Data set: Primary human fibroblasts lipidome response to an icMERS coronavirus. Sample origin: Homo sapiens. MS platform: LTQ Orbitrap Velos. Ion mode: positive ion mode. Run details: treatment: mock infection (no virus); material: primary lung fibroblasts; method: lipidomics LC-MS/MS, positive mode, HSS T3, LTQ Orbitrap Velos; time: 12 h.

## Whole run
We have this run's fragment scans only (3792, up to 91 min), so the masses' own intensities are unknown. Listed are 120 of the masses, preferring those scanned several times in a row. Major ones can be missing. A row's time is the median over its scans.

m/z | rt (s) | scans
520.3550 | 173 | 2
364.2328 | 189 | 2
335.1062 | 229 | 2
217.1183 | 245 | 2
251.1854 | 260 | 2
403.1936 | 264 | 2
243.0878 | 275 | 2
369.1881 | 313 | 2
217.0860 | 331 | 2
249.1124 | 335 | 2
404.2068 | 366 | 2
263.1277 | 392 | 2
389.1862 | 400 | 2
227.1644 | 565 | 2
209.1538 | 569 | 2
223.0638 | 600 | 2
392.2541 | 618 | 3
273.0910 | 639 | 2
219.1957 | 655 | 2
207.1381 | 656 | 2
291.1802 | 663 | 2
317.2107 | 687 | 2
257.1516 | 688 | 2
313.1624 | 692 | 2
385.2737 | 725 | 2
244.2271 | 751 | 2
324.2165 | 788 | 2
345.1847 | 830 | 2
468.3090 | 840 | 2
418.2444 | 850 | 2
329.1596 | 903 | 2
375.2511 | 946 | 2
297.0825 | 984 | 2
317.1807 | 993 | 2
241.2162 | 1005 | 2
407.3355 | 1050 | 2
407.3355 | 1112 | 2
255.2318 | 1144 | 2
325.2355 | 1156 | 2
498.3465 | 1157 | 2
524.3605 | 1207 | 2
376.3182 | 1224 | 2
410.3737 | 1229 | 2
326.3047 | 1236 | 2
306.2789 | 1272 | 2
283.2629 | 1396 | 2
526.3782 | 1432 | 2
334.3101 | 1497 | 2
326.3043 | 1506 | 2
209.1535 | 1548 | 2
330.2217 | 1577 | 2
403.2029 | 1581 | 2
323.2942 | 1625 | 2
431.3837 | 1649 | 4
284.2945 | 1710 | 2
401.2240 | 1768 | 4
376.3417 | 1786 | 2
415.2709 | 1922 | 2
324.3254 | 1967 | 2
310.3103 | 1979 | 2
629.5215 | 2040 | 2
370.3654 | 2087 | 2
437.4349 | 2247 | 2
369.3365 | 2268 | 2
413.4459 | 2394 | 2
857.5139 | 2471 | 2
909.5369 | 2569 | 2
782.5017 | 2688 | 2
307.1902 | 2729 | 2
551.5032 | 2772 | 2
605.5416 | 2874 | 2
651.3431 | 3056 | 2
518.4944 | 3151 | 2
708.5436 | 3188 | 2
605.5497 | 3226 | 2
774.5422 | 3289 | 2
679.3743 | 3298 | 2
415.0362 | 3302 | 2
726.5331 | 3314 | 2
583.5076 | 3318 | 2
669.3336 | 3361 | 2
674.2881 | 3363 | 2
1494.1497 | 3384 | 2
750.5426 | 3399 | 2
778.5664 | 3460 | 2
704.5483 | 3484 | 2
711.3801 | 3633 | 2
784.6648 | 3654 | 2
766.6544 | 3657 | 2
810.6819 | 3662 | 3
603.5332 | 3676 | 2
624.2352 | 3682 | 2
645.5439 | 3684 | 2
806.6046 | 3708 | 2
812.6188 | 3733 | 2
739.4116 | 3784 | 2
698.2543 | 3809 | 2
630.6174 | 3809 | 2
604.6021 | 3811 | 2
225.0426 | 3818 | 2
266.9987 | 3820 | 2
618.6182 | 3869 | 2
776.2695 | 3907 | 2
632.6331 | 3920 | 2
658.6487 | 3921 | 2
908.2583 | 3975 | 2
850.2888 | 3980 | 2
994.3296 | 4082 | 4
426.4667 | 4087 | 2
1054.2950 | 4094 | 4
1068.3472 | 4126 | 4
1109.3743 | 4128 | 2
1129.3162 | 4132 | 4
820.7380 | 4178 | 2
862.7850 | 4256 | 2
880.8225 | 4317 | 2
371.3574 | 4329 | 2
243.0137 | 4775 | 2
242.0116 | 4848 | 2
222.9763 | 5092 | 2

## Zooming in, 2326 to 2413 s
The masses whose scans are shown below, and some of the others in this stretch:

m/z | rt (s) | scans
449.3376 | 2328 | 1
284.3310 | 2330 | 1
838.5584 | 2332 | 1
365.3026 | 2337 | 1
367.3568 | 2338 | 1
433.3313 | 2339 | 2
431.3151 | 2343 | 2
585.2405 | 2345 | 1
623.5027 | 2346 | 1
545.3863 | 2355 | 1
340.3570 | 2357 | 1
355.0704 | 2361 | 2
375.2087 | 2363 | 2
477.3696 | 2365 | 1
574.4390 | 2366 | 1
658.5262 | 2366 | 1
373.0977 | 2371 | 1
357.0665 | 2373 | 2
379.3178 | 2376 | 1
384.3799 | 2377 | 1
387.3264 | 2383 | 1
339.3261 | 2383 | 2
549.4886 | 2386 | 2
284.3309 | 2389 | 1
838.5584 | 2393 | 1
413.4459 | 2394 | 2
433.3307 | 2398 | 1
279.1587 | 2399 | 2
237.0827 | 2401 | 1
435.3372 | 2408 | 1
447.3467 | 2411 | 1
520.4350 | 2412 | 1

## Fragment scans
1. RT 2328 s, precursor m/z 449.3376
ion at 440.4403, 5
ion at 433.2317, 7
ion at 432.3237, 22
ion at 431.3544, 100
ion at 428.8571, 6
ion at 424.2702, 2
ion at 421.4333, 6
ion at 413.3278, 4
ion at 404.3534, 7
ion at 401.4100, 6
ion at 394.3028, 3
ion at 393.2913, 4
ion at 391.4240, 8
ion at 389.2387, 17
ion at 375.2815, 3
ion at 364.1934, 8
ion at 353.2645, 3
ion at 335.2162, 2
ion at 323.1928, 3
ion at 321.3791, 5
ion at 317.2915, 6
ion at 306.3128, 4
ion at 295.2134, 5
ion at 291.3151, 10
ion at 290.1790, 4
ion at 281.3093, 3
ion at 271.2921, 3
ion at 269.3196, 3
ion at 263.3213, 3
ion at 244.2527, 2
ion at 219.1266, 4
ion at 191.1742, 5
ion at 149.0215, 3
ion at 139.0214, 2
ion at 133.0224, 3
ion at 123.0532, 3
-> Ion formula probably C26H45N2O4+. This scan alone may not settle the call. Some main peaks are unassigned, so the spectrum may be mixed.

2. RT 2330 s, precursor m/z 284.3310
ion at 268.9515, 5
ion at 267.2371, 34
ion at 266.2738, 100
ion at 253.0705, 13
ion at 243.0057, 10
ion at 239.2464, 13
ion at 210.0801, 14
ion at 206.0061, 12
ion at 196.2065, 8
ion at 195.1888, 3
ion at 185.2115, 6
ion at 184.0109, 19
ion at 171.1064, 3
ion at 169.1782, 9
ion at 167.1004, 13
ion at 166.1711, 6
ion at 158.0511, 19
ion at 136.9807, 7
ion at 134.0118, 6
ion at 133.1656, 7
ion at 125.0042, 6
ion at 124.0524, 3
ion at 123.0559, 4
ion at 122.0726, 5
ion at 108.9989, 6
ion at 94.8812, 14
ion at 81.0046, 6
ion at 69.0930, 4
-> Ion formula probably C19H42N+. Some main peaks are unassigned, so the spectrum may be mixed.

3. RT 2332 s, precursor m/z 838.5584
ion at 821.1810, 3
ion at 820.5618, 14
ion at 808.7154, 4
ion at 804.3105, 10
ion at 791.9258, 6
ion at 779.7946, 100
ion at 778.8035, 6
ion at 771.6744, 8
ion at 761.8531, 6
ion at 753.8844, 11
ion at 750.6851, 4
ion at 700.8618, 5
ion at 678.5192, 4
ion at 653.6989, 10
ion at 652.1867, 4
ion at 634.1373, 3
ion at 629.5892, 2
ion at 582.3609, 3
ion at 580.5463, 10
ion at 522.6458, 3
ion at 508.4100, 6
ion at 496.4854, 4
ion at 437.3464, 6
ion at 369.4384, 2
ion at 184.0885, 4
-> Ion formula probably C46H81NO10P+. Another ion of the same compound would help confirm this. Some main peaks are unassigned, so the spectrum may be mixed.

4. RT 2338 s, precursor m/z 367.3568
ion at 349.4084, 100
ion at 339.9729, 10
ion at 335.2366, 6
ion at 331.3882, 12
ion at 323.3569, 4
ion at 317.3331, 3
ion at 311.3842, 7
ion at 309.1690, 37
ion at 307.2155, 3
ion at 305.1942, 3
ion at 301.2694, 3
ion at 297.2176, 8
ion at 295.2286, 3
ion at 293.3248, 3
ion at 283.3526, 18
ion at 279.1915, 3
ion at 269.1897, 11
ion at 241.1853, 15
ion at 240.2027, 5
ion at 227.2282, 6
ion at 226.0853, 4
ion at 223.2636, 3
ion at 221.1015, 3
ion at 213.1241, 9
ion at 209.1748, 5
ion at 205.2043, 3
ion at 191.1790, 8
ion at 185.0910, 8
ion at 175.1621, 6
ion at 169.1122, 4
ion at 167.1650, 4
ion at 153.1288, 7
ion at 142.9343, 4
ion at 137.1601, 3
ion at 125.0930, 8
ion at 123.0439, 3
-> Ion formula probably C24H47O2+. Some main peaks are unassigned, so the spectrum may be mixed.

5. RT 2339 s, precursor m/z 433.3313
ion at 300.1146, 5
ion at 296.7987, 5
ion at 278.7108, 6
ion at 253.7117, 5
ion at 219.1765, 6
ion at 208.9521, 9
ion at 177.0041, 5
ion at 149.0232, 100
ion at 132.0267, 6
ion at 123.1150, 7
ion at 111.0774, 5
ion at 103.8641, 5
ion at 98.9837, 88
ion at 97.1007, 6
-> Ion formula probably C27H45O4+.
Structure candidates for C27H44O4 [M+H]+, most likely first: 2-O-decyl 1-O-nonyl benzene-1,2-dicarboxylate, CCCCCCCCCCOC(=O)c1ccccc1C(=O)OCCCCCCCCC 0.16; something else 0.84
Peak formulas, by exact mass: 97.1007: C7H13+; 149.0232: C8H5O3+

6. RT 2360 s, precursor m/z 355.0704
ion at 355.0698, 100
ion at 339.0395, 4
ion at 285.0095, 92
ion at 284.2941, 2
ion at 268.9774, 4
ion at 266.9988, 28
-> Likely siloxane background ion.

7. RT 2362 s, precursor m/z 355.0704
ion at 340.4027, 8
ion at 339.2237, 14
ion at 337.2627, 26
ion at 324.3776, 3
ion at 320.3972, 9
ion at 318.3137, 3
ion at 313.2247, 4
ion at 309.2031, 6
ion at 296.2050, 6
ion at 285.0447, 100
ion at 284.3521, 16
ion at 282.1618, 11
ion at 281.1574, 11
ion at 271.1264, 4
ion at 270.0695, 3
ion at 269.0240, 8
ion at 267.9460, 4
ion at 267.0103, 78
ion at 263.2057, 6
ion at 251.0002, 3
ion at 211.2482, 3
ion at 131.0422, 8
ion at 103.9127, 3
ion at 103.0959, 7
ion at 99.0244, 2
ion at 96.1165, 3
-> Likely siloxane background ion. This scan alone may not settle the call.

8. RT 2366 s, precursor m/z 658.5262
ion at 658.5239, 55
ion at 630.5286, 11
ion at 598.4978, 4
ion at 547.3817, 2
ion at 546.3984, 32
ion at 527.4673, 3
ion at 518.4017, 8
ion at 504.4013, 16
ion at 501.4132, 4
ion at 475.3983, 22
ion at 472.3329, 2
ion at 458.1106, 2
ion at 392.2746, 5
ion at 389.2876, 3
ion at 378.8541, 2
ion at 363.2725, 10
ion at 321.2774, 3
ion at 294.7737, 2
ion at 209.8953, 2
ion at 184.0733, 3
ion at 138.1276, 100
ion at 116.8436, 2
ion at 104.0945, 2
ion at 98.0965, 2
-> Small ions: 138.1276 C9H16N+. Candidate ion formulas, none certain: C37H72NO8+ 0.30. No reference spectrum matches.

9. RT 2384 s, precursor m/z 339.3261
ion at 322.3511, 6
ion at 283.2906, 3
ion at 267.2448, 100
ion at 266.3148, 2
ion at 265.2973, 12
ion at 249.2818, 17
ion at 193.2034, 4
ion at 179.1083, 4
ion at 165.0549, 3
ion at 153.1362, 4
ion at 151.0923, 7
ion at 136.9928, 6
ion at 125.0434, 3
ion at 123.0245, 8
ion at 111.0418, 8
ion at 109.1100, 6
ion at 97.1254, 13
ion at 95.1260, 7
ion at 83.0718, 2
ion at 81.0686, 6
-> Composition C22H43O2+; not identified further. This scan alone may not settle the call. Some main peaks are unassigned, so the spectrum may be mixed.

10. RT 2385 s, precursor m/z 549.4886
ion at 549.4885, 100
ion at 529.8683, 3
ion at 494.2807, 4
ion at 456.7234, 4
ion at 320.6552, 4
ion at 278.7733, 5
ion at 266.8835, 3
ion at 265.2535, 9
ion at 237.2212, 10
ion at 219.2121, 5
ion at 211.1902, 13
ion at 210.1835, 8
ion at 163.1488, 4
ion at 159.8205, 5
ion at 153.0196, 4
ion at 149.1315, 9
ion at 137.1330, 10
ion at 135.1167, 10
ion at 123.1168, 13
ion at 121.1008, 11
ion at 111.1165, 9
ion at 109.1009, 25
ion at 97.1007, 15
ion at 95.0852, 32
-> Likely formula C35H66O5 ([M+H-H2O]+, ion C35H65O4+).
Peak formulas, by exact mass: 95.0852: C7H11+; 97.1007: C7H13+; 109.1009: C8H13+; 111.1165: C8H15+; 121.1008: C9H13+; 123.1168: C9H15+; 135.1167: C10H15+; 137.1330: C10H17+; 149.1315: C11H17+; 163.1488: C12H19+; 237.2212: C16H29O+; 549.4885: C35H65O4+ precursor

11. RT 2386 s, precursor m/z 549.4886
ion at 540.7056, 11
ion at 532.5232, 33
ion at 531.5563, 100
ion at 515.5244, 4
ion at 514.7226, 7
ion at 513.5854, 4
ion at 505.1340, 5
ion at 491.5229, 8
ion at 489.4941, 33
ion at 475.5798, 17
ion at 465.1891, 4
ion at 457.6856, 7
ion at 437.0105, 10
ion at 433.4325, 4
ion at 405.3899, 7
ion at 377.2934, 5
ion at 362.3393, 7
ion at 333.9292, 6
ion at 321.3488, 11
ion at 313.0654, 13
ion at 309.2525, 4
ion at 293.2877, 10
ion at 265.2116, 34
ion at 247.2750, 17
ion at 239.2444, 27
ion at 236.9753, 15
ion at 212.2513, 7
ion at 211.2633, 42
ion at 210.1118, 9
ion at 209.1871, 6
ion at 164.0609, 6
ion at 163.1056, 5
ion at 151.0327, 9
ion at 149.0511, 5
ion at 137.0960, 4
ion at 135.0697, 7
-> Composition C35H65O4+; not identified further. This scan alone may not settle the call. Some main peaks are unassigned, so the spectrum may be mixed.

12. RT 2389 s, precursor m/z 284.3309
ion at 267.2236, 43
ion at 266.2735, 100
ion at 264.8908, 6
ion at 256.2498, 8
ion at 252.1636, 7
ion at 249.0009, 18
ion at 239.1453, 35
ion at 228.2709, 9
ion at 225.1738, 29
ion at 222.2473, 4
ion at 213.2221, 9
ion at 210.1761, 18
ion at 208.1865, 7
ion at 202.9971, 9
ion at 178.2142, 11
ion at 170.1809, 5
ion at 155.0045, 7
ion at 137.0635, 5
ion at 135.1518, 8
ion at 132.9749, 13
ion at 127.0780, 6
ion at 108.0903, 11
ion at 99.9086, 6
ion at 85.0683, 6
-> Ion formula probably C19H42N+. Some main peaks are unassigned, so the spectrum may be mixed.

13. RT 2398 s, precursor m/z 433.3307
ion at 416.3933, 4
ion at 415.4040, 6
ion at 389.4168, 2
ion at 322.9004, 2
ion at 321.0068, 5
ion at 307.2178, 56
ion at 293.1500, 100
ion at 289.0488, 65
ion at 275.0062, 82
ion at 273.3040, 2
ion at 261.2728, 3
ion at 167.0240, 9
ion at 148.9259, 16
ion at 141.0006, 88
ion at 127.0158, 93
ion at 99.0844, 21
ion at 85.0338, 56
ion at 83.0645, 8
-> Ion formula probably C27H45O4+. This scan alone may not settle the call. Some main peaks are unassigned, so the spectrum may be mixed.

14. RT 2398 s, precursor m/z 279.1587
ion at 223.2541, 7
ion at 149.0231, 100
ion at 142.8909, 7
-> Likely formula C16H22O4 ([M+H]+, ion C16H23O4+). Likely class: Benzene and substituted derivatives.
Peak formulas, by exact mass: 149.0231: C8H5O3+

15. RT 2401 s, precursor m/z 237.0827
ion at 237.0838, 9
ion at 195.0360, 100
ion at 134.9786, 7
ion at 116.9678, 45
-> Likely inorganic or metal-containing ion.

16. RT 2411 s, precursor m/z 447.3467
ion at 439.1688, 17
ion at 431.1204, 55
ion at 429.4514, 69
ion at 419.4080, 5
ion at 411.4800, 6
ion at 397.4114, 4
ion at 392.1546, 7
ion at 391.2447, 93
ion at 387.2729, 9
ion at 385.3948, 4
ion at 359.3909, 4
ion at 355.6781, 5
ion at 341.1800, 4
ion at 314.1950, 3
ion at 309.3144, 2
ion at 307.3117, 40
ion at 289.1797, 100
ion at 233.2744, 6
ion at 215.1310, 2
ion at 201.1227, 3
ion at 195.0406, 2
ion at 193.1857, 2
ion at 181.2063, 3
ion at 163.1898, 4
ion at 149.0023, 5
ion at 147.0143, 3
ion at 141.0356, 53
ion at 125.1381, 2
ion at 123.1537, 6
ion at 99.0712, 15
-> Ion formula probably C28H47O4+. Some main peaks are unassigned, so the spectrum may be mixed.

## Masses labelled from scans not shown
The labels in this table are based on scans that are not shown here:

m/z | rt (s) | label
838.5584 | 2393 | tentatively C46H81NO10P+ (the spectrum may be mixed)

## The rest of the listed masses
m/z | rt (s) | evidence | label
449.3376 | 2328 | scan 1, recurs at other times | tentatively C26H45N2O4+ (the spectrum may be mixed) (perhaps background, or a peak's tail)
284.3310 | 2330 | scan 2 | tentatively C19H42N+ (the spectrum may be mixed)
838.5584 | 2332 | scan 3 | tentatively C46H81NO10P+ (the spectrum may be mixed)
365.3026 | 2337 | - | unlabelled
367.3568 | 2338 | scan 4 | tentatively C24H47O2+ (the spectrum may be mixed)
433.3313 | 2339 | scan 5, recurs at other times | tentatively C27H45O4+ (perhaps background, or a peak's tail)
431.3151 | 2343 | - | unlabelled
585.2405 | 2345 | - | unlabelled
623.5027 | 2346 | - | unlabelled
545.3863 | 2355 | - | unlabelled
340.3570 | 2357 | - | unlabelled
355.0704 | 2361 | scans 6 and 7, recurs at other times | probably a siloxane background ion (perhaps background, or a peak's tail)
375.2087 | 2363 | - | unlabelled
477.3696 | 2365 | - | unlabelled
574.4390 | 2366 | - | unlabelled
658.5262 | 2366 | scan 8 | unlabelled
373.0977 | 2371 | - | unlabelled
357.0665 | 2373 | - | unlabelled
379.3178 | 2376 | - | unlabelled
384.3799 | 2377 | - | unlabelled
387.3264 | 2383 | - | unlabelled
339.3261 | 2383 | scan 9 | probably C22H43O2+ (the spectrum may be mixed)
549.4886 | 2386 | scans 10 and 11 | probably C35H66O5 [M+H-H2O]+
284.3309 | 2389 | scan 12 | tentatively C19H42N+ (the spectrum may be mixed)
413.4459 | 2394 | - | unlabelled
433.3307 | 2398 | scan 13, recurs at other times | tentatively C27H45O4+ (the spectrum may be mixed) (perhaps background, or a peak's tail)
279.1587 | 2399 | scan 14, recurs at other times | probably C16H22O4 [M+H]+ (perhaps background, or a peak's tail)
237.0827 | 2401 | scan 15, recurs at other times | probably an inorganic or metal-containing ion (perhaps background, or a peak's tail)
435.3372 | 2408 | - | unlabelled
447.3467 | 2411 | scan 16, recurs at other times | tentatively C28H47O4+ (the spectrum may be mixed) (perhaps background, or a peak's tail)
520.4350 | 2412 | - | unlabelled